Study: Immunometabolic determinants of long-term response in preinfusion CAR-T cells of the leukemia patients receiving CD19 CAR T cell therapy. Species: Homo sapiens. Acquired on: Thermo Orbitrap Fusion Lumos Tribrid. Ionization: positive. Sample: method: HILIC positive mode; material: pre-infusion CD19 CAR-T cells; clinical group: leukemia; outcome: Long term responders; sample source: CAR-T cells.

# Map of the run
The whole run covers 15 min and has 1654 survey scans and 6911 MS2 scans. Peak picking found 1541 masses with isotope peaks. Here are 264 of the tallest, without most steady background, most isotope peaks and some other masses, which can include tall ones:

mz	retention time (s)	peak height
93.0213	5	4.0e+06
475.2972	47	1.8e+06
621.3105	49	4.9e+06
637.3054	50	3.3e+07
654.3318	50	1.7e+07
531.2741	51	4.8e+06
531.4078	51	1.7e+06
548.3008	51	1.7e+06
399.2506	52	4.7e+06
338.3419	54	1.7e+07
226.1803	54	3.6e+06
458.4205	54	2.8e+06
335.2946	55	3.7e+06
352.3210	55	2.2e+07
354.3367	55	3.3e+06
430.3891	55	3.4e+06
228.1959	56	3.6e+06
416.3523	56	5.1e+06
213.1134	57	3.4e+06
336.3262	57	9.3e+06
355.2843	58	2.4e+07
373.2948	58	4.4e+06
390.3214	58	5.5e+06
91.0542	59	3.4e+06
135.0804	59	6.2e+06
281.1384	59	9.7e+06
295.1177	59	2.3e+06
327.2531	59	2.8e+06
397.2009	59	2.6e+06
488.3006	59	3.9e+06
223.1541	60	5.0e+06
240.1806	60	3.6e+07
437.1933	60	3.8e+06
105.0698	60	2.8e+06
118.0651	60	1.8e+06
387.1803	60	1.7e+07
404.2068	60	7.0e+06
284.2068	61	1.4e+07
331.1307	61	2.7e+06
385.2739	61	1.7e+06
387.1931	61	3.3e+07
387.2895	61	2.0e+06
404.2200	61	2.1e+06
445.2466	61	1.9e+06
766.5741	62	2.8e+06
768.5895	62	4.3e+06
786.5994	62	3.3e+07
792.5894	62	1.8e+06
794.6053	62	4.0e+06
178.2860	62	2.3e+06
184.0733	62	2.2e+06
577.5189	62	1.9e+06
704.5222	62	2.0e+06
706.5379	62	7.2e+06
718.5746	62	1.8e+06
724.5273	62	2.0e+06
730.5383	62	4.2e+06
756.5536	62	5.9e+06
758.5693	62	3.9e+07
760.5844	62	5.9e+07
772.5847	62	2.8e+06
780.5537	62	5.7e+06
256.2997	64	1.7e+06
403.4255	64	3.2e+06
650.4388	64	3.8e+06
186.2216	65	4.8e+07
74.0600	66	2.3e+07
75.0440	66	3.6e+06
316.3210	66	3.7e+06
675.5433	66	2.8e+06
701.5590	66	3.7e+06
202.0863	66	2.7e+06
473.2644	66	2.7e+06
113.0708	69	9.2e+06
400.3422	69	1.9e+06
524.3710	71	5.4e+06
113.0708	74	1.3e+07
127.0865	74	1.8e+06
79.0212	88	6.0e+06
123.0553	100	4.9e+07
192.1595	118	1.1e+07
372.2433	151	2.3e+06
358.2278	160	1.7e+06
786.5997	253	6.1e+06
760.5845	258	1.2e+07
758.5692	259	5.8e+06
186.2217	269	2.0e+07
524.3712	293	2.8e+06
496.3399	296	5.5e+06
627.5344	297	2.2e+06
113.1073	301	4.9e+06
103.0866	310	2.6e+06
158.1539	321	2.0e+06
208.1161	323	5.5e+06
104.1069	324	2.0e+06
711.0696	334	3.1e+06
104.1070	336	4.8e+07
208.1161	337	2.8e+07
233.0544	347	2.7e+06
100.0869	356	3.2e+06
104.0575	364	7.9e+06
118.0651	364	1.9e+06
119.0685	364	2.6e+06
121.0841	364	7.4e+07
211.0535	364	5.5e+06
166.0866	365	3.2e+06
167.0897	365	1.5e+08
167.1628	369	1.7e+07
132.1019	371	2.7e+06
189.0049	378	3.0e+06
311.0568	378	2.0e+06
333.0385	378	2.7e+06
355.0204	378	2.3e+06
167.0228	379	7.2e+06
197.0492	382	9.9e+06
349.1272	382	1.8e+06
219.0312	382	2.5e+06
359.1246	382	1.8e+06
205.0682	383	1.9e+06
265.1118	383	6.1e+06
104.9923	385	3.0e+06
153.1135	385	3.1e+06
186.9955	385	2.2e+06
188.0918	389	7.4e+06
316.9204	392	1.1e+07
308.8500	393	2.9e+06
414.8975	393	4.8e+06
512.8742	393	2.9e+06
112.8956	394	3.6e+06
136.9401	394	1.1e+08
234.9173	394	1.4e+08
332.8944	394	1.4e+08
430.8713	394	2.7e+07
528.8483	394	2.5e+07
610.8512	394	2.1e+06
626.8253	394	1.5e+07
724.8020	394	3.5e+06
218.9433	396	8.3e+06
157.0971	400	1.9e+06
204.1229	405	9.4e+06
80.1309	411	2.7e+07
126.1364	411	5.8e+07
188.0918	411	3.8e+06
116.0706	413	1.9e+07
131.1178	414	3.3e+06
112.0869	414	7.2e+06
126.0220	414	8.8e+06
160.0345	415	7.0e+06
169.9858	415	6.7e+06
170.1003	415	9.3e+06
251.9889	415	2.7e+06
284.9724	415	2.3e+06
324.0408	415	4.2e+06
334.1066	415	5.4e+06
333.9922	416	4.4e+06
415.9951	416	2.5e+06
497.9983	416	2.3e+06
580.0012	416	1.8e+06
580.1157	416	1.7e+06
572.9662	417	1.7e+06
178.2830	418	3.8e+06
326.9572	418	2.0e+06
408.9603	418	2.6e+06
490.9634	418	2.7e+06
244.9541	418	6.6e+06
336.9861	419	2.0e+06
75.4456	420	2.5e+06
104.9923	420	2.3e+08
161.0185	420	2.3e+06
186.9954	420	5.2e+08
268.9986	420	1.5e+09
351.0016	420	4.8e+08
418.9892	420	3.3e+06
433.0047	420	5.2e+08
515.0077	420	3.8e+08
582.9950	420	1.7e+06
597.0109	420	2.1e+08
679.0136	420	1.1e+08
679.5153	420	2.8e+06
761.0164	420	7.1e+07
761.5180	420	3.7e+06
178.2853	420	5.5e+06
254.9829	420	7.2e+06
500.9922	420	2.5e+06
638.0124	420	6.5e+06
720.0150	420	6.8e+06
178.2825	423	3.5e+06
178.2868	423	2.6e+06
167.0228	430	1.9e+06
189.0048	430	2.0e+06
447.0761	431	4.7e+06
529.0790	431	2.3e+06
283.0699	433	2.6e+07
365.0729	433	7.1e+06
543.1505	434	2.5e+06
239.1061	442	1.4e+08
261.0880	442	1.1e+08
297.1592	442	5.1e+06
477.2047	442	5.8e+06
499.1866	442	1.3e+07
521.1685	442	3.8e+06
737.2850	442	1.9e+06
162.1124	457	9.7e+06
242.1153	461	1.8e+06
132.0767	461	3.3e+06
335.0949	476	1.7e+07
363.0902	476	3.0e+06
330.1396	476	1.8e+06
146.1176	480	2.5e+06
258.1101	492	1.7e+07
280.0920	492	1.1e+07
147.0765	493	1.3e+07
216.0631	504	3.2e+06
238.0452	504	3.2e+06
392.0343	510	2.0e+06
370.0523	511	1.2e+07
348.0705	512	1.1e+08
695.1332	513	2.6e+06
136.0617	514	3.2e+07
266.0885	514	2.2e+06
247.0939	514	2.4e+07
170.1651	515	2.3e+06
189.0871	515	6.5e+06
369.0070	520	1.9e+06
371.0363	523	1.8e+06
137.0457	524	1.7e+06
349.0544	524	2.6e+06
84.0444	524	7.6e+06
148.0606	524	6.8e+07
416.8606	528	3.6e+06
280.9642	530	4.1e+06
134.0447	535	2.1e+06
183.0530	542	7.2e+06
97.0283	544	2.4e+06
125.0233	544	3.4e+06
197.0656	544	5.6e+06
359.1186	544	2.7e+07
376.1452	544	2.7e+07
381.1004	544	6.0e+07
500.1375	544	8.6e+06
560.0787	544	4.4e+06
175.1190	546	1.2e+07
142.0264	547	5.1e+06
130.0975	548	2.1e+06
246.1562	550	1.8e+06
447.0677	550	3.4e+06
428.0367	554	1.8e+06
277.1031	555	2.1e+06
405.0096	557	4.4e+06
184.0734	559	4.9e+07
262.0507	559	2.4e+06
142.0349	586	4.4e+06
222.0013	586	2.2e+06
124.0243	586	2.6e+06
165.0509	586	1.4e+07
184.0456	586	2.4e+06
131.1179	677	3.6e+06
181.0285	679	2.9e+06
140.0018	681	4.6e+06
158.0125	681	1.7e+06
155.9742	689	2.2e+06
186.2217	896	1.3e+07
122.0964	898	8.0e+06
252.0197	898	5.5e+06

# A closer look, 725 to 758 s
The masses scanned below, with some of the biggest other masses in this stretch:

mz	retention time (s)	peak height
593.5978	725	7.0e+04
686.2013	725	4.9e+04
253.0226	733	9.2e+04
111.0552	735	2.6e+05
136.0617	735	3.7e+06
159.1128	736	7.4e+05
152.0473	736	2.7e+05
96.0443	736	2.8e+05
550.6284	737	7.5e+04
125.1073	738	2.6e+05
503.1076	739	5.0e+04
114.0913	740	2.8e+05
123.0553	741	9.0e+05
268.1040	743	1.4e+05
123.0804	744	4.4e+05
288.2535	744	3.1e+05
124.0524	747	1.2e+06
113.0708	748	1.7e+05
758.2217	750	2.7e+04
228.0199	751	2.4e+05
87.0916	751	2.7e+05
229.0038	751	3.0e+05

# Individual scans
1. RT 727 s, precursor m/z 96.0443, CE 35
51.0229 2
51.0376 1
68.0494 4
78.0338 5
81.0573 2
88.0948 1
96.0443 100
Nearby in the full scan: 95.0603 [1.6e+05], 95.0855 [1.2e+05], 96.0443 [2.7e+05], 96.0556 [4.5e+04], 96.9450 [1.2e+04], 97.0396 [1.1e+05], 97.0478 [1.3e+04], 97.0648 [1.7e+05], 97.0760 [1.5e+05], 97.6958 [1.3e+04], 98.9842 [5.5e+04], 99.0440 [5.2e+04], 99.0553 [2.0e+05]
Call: The ion is C5H6NO+. May be an in-source fragment. Confidence 1.00.
Peak formulas, by exact mass: 96.0443 = C5H6NO+ (precursor); 78.0338 = C5H4N+; 68.0494 = C4H6N+; 51.0229 = C4H3+

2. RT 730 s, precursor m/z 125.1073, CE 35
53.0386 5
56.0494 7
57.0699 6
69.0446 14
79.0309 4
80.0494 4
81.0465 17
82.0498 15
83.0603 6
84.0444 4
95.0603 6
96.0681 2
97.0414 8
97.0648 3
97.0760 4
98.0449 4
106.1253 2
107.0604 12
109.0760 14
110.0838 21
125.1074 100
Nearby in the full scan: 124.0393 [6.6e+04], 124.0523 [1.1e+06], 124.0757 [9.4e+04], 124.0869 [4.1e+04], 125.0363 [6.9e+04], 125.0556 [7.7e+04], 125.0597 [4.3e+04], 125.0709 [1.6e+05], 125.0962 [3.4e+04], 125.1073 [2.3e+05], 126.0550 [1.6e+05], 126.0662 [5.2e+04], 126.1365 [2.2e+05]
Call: The ion is C7H13N2+. Confidence 1.00.
Peak formulas, by exact mass: 125.1074 = C7H13N2+ (precursor); 109.0760 = C6H9N2+; 97.0760 = C5H9N2+; 95.0603 = C5H7N2+; 83.0603 = C4H7N2+; 80.0494 = C5H6N+; 69.0446 = C3H5N2+; 57.0699 = C4H9+; 56.0494 = C3H6N+; 53.0386 = C4H5+

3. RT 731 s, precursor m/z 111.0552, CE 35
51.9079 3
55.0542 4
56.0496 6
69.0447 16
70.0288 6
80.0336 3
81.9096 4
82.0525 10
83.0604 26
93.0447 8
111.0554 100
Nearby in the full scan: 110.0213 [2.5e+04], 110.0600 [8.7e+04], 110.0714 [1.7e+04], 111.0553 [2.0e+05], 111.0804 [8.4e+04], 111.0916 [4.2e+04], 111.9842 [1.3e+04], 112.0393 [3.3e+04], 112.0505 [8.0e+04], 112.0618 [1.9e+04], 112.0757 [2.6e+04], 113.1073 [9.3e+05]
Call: Likely formula C5H6N2O ([M+H]+, ion C5H7N2O+). Confidence 0.94.
Peak formulas, by exact mass: 111.0554 = C5H7N2O+ (precursor); 93.0447 = C5H5N2+; 83.0604 = C4H7N2+; 70.0288 = C3H4NO+; 69.0447 = C3H5N2+; 56.0496 = C3H6N+; 55.0542 = C4H7+
Chance of each structure for C5H6N2O [M+H]+: 1-(1H-imidazol-5-yl)ethanone, CC(=O)c1cnc[nH]1 0.06; 4-methylpyrimidin-2-ol, Cc1ccnc(=O)[nH]1 0.04; 4-amino-1H-pyridin-2-one, Nc1cc[nH]c(=O)c1 0.03; 1,2-diazabicyclo[3.2.0]hept-3-en-6-one, O=C1CN2NC=CC12 0.03; something else 0.84

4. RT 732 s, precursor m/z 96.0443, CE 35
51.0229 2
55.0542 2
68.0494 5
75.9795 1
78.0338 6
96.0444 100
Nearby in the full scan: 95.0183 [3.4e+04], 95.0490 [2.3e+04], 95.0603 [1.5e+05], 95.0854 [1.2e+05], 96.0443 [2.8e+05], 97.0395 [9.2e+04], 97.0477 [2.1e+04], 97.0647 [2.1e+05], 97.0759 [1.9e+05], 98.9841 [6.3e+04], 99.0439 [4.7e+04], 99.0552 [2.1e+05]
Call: The ion is C5H6NO+. May be an in-source fragment. Confidence 1.00.
Peak formulas, by exact mass: 96.0444 = C5H6NO+ (precursor); 78.0338 = C5H4N+; 68.0494 = C4H6N+; 51.0229 = C4H3+

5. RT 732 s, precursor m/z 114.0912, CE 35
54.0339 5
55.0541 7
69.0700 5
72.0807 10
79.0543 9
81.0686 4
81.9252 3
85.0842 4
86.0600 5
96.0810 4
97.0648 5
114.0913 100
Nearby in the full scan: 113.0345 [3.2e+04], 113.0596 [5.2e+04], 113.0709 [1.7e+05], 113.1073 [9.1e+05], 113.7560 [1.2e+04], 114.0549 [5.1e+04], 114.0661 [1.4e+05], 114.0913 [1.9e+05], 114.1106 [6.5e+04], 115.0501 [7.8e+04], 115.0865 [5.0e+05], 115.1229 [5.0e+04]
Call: The ion is C6H12NO+. Confidence 1.00.
Peak formulas, by exact mass: 114.0913 = C6H12NO+ (precursor); 97.0648 = C6H9O+; 96.0810 = C6H10N+; 86.0600 = C4H8NO+; 79.0543 = C6H7+; 72.0807 = C4H10N+; 69.0700 = C5H9+; 55.0541 = C4H7+; 54.0339 = C3H4N+

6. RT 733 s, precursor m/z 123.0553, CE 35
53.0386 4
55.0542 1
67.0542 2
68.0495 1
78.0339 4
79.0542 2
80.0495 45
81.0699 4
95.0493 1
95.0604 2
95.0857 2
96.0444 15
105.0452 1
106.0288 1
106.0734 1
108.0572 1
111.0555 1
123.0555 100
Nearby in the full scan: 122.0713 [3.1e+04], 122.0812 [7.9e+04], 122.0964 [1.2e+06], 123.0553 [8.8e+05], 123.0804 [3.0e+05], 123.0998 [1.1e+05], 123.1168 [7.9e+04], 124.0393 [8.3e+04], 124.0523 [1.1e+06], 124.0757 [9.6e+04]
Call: Nicotinamide, C6H6N2O, [M+H]+, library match (level 2). SMILES NC(=O)c1cccnc1 The spectrum does not separate it from Isonicotinamide (NC(=O)c1ccncc1).
Peak formulas, by exact mass: 123.0555 = C6H7N2O+ (precursor); 106.0288 = C6H4NO+; 105.0452 = C6H5N2+; 96.0444 = C5H6NO+; 80.0495 = C5H6N+; 78.0339 = C5H4N+; 68.0495 = C4H6N+; 53.0386 = C4H5+

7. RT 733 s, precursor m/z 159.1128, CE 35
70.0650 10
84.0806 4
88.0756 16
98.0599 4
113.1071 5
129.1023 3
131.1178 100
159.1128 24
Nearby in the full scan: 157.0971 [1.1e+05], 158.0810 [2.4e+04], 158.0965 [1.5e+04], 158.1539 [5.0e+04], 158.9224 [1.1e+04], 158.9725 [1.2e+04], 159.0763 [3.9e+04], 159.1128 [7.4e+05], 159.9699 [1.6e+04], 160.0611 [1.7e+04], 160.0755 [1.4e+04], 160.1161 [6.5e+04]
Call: The ion is C7H15N2O2+. Confidence 1.00.
Peak formulas, by exact mass: 159.1128 = C7H15N2O2+ (precursor); 131.1178 = C6H15N2O+; 113.1071 = C6H13N2+; 88.0756 = C4H10NO+; 84.0806 = C5H10N+; 70.0650 = C4H8N+

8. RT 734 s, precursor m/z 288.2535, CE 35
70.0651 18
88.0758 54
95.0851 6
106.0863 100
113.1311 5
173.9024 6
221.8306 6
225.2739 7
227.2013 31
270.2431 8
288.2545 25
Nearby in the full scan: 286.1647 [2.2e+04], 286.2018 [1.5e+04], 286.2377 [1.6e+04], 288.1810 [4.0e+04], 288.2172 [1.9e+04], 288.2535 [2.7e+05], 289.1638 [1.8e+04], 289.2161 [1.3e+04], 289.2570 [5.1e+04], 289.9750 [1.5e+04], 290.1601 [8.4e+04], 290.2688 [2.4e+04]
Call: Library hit: Lauryl diethanolamide; C16H33NO3; [M+H]+; CCCCCCCCCCCC(=O)N(CCO)CCO. The spectrum does not place double bonds or branches.
Peak formulas, by exact mass: 288.2545 = C16H34NO3+ (precursor); 270.2431 = C16H32NO2+; 227.2013 = C14H27O2+; 106.0863 = C4H12NO2+; 95.0851 = C7H11+; 88.0758 = C4H10NO+; 70.0651 = C4H8N+

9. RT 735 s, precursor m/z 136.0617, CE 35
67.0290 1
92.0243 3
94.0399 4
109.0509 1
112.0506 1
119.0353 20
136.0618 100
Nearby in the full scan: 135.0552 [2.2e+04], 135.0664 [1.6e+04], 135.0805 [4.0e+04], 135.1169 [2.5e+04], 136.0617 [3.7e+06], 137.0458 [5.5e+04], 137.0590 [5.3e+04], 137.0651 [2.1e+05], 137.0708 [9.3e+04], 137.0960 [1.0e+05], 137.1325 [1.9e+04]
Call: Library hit: Adenine; C5H5N5; [M+H]+; Nc1ncnc2[nH]cnc12.
Peak formulas, by exact mass: 136.0618 = C5H6N5+ (precursor); 119.0353 = C5H3N4+; 109.0509 = C4H5N4+; 94.0399 = C4H4N3+; 92.0243 = C4H2N3+; 67.0290 = C3H3N2+

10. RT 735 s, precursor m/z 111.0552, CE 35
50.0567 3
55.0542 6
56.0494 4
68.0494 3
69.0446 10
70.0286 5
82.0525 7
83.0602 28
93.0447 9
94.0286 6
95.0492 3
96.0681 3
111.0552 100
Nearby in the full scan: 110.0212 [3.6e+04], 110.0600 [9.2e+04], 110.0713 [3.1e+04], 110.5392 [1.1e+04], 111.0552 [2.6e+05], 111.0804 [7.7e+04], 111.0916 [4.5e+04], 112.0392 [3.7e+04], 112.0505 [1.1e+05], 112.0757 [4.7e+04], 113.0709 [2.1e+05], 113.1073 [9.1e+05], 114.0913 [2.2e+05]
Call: Likely formula C5H6N2O ([M+H]+, ion C5H7N2O+). Confidence 0.96.
Peak formulas, by exact mass: 111.0552 = C5H7N2O+ (precursor); 94.0286 = C5H4NO+; 93.0447 = C5H5N2+; 83.0602 = C4H7N2+; 70.0286 = C3H4NO+; 69.0446 = C3H5N2+; 68.0494 = C4H6N+; 56.0494 = C3H6N+; 55.0542 = C4H7+
Chance of each structure for C5H6N2O [M+H]+: 1-(1H-imidazol-5-yl)ethanone, CC(=O)c1cnc[nH]1 0.06; 4-methylpyrimidin-2-ol, Cc1ccnc(=O)[nH]1 0.04; 4-amino-1H-pyridin-2-one, Nc1cc[nH]c(=O)c1 0.03; 1,2-diazabicyclo[3.2.0]hept-3-en-6-one, O=C1CN2NC=CC12 0.03; something else 0.84

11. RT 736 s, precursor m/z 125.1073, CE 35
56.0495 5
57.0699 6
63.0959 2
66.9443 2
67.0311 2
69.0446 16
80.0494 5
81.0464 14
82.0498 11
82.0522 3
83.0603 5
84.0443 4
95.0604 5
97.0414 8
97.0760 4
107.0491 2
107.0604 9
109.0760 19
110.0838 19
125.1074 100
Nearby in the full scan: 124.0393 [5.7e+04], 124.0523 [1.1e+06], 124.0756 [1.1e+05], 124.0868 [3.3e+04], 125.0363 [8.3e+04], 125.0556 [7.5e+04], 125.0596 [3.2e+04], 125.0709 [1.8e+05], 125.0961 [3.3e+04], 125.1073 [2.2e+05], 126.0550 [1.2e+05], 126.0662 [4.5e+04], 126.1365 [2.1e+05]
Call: The ion is C7H13N2+. Confidence 1.00.
Peak formulas, by exact mass: 125.1074 = C7H13N2+ (precursor); 109.0760 = C6H9N2+; 97.0760 = C5H9N2+; 95.0604 = C5H7N2+; 83.0603 = C4H7N2+; 80.0494 = C5H6N+; 69.0446 = C3H5N2+; 57.0699 = C4H9+; 56.0495 = C3H6N+

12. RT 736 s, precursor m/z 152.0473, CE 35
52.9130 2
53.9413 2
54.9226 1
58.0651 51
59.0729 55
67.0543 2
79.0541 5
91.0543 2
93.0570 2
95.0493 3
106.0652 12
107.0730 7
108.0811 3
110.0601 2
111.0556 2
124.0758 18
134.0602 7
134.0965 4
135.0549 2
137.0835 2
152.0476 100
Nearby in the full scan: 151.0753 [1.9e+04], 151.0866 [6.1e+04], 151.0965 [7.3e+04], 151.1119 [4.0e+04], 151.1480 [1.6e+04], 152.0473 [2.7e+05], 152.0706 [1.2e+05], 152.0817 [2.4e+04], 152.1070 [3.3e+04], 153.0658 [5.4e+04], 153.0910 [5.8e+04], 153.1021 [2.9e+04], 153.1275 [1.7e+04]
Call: The ion is C6H11KNO+. This ion alone may not settle the call. Confidence 0.98.
Peak formulas, by exact mass: 152.0476 = C6H11KNO+ (precursor); 95.0493 = C6H7O+; 79.0541 = C6H7+; 67.0543 = C5H7+; 58.0651 = C3H8N+

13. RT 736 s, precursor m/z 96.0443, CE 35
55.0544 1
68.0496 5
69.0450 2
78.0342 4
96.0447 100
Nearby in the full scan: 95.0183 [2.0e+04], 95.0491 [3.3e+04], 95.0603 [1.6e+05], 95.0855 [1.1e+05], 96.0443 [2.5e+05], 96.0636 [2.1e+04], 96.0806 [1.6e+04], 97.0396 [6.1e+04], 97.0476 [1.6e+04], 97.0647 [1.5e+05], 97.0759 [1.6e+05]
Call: The ion is C5H6NO+. May be an in-source fragment. Confidence 1.00.
Peak formulas, by exact mass: 96.0447 = C5H6NO+ (precursor); 78.0342 = C5H4N+; 68.0496 = C4H6N+

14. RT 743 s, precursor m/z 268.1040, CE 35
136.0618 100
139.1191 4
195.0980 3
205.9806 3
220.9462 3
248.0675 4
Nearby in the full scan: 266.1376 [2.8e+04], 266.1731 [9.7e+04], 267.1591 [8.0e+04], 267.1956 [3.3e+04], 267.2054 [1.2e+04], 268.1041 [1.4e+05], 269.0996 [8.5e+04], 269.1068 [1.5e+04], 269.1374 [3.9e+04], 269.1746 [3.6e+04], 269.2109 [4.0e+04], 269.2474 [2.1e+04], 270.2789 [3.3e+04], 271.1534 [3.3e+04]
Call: The ion is C10H14N5O4+. Confidence 0.97.
Peak formulas, by exact mass: 136.0618 = C5H6N5+
Chance of each structure for C10H13N5O4 [M+H]+: 2-(hydroxymethyl)-5-(2-imino-1H-purin-9-yl)oxolane-3,4-diol, N=c1nc2c(c[nH]1)ncn2C1OC(CO)C(O)C1O 0.11; Adenosine, Nc1ncnc2c1ncn2C1OC(CO)C(O)C1O 0.07; 2-(6-aminopurin-9-yl)oxane-3,4,5-triol, Nc1ncnc2c1ncn2C1OCC(O)C(O)C1O 0.07; something else 0.75

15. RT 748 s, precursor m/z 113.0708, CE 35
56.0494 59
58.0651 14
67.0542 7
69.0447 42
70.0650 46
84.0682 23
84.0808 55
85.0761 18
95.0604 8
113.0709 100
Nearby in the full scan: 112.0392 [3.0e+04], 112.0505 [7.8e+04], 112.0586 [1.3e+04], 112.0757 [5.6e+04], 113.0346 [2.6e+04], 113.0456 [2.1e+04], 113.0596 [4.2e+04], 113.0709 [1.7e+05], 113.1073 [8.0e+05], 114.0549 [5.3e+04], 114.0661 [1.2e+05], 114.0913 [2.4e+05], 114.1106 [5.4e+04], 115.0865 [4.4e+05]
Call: The ion is C5H9N2O+. Confidence 1.00.
Peak formulas, by exact mass: 113.0709 = C5H9N2O+ (precursor); 95.0604 = C5H7N2+; 85.0761 = C4H9N2+; 70.0650 = C4H8N+; 69.0447 = C3H5N2+; 58.0651 = C3H8N+; 56.0494 = C3H6N+

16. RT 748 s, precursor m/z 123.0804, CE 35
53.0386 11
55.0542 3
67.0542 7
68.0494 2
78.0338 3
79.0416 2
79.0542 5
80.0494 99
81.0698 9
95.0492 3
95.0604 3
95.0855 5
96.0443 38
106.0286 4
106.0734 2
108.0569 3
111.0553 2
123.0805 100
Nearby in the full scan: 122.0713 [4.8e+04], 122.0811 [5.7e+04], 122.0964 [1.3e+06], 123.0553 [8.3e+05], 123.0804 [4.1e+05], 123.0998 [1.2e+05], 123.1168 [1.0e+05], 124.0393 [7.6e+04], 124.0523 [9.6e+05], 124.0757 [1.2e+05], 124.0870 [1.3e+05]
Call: Tentative composition C8H11O+. The call may need more than this one scan. The spectrum may be mixed.

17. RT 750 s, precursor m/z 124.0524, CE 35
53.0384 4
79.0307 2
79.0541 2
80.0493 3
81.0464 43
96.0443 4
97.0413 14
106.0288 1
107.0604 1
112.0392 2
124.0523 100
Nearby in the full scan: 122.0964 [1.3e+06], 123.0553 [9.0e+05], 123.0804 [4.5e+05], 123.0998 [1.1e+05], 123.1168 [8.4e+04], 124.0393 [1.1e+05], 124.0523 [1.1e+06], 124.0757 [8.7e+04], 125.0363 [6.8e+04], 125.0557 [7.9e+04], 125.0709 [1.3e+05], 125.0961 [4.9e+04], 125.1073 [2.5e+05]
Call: Losses from the precursor: HCN to 97.0413, HNCO to 81.0464. Small ions: 96.0443 C5H6NO+, 80.0493 C5H6N+, 79.0541 C6H7+, 53.0384 C4H5+. Ranked ion formulas (unconfirmed): C3H11NO2P+, score 0.12. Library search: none.

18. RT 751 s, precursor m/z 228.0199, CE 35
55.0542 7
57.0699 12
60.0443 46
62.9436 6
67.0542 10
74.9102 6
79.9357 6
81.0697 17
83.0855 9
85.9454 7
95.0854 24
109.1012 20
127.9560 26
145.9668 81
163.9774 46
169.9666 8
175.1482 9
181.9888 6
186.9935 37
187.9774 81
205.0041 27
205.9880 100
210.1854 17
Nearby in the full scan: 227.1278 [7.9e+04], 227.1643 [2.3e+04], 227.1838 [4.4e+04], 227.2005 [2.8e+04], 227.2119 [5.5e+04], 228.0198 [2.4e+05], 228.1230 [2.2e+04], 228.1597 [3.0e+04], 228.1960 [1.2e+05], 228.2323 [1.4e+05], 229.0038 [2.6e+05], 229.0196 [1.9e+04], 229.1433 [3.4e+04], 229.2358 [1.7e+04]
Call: Reads as inorganic or metal-containing ion. A better scan would help confirm this. Confidence 0.78. The spectrum may be mixed.

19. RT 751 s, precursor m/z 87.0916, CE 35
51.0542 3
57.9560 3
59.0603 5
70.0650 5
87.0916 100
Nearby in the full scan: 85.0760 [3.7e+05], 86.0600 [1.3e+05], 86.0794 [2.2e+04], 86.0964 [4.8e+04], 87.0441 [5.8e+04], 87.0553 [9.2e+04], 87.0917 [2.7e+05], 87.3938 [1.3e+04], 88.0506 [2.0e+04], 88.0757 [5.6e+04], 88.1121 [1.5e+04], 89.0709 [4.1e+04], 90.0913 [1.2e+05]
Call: Likely formula C4H10N2 ([M+H]+, ion C4H11N2+). Confidence 0.89.
Peak formulas, by exact mass: 87.0916 = C4H11N2+ (precursor); 70.0650 = C4H8N+; 59.0603 = C2H7N2+
Chance of each structure for C4H10N2 [M+H]+: 2-methylcyclopropane-1,1-diamine, CC1CC1(N)N 0.38; 1,3-dimethylaziridin-2-amine, CC1C(N)N1C 0.12; N,3-dimethylaziridin-2-amine, CNC1NC1C 0.06; something else 0.44

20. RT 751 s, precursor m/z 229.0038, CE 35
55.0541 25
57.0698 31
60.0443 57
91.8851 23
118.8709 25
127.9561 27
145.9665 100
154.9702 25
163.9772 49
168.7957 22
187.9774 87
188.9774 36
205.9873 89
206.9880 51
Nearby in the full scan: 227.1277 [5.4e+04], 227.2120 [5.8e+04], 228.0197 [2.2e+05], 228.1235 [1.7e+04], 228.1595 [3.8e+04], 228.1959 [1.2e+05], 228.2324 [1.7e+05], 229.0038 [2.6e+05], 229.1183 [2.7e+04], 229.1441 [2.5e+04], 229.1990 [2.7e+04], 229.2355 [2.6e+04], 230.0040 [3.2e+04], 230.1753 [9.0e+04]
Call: Reads as inorganic or metal-containing ion. A better scan would help confirm this. Confidence 0.78.

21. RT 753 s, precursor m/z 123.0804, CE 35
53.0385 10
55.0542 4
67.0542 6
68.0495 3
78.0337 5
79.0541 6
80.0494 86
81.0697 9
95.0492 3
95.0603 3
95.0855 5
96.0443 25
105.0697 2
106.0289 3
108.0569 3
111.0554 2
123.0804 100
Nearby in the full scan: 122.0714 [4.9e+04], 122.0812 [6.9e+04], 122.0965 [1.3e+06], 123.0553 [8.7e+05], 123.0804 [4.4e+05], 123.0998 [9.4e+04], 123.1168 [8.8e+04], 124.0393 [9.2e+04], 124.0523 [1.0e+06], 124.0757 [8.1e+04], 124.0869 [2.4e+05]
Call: Tentative composition C8H11O+. The call may need more than this one scan. The spectrum may be mixed.

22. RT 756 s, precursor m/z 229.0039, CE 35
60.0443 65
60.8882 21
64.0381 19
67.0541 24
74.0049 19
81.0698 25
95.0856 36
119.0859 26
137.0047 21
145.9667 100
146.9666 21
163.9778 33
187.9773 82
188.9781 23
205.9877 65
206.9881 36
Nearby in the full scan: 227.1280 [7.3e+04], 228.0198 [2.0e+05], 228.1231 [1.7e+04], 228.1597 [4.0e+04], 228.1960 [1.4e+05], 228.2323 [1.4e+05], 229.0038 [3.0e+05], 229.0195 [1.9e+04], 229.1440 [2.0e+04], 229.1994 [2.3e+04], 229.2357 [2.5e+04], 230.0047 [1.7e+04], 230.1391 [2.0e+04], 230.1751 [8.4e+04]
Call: Reads as inorganic or metal-containing ion. A better scan would help confirm this. Confidence 0.78.

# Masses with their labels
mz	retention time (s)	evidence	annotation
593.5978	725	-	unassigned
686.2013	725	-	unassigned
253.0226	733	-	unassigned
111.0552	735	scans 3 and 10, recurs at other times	probably C5H6N2O [M+H]+ (perhaps background, or a peak's tail)
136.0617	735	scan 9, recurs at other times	putatively Adenine, C5H5N5 [M+H]+ (perhaps background, or a peak's tail)
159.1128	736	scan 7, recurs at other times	C7H15N2O2+ (perhaps background, or a peak's tail)
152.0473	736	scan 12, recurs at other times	probably C6H11KNO+ (perhaps background, or a peak's tail)
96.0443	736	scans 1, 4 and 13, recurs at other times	C5H6NO+ (perhaps background, or a peak's tail)
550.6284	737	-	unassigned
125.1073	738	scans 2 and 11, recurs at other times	C7H13N2+ (perhaps background, or a peak's tail)
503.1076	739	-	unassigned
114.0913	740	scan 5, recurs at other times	C6H12NO+ (perhaps background, or a peak's tail)
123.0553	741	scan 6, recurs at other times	putatively Nicotinamide or an isomer, C6H6N2O [M+H]+ (perhaps background, or a peak's tail)
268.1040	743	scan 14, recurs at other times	C10H14N5O4+ (perhaps background, or a peak's tail)
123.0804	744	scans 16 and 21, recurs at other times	tentatively C8H11O+ (the spectrum may be mixed) (perhaps background, or a peak's tail)
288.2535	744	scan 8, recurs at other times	putatively Lauryl diethanolamide or an isomer, C16H33NO3 [M+H]+, usually a lab contaminant (perhaps background, or a peak's tail)
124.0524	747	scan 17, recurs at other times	unassigned (perhaps background, or a peak's tail)
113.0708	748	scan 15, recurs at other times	C5H9N2O+ (perhaps background, or a peak's tail)
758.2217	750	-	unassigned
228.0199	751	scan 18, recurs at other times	probably an inorganic or metal-containing ion (perhaps background, or a peak's tail)
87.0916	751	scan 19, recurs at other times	probably C4H10N2 [M+H]+ (perhaps background, or a peak's tail)
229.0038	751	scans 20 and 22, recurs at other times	probably an inorganic or metal-containing ion (perhaps background, or a peak's tail)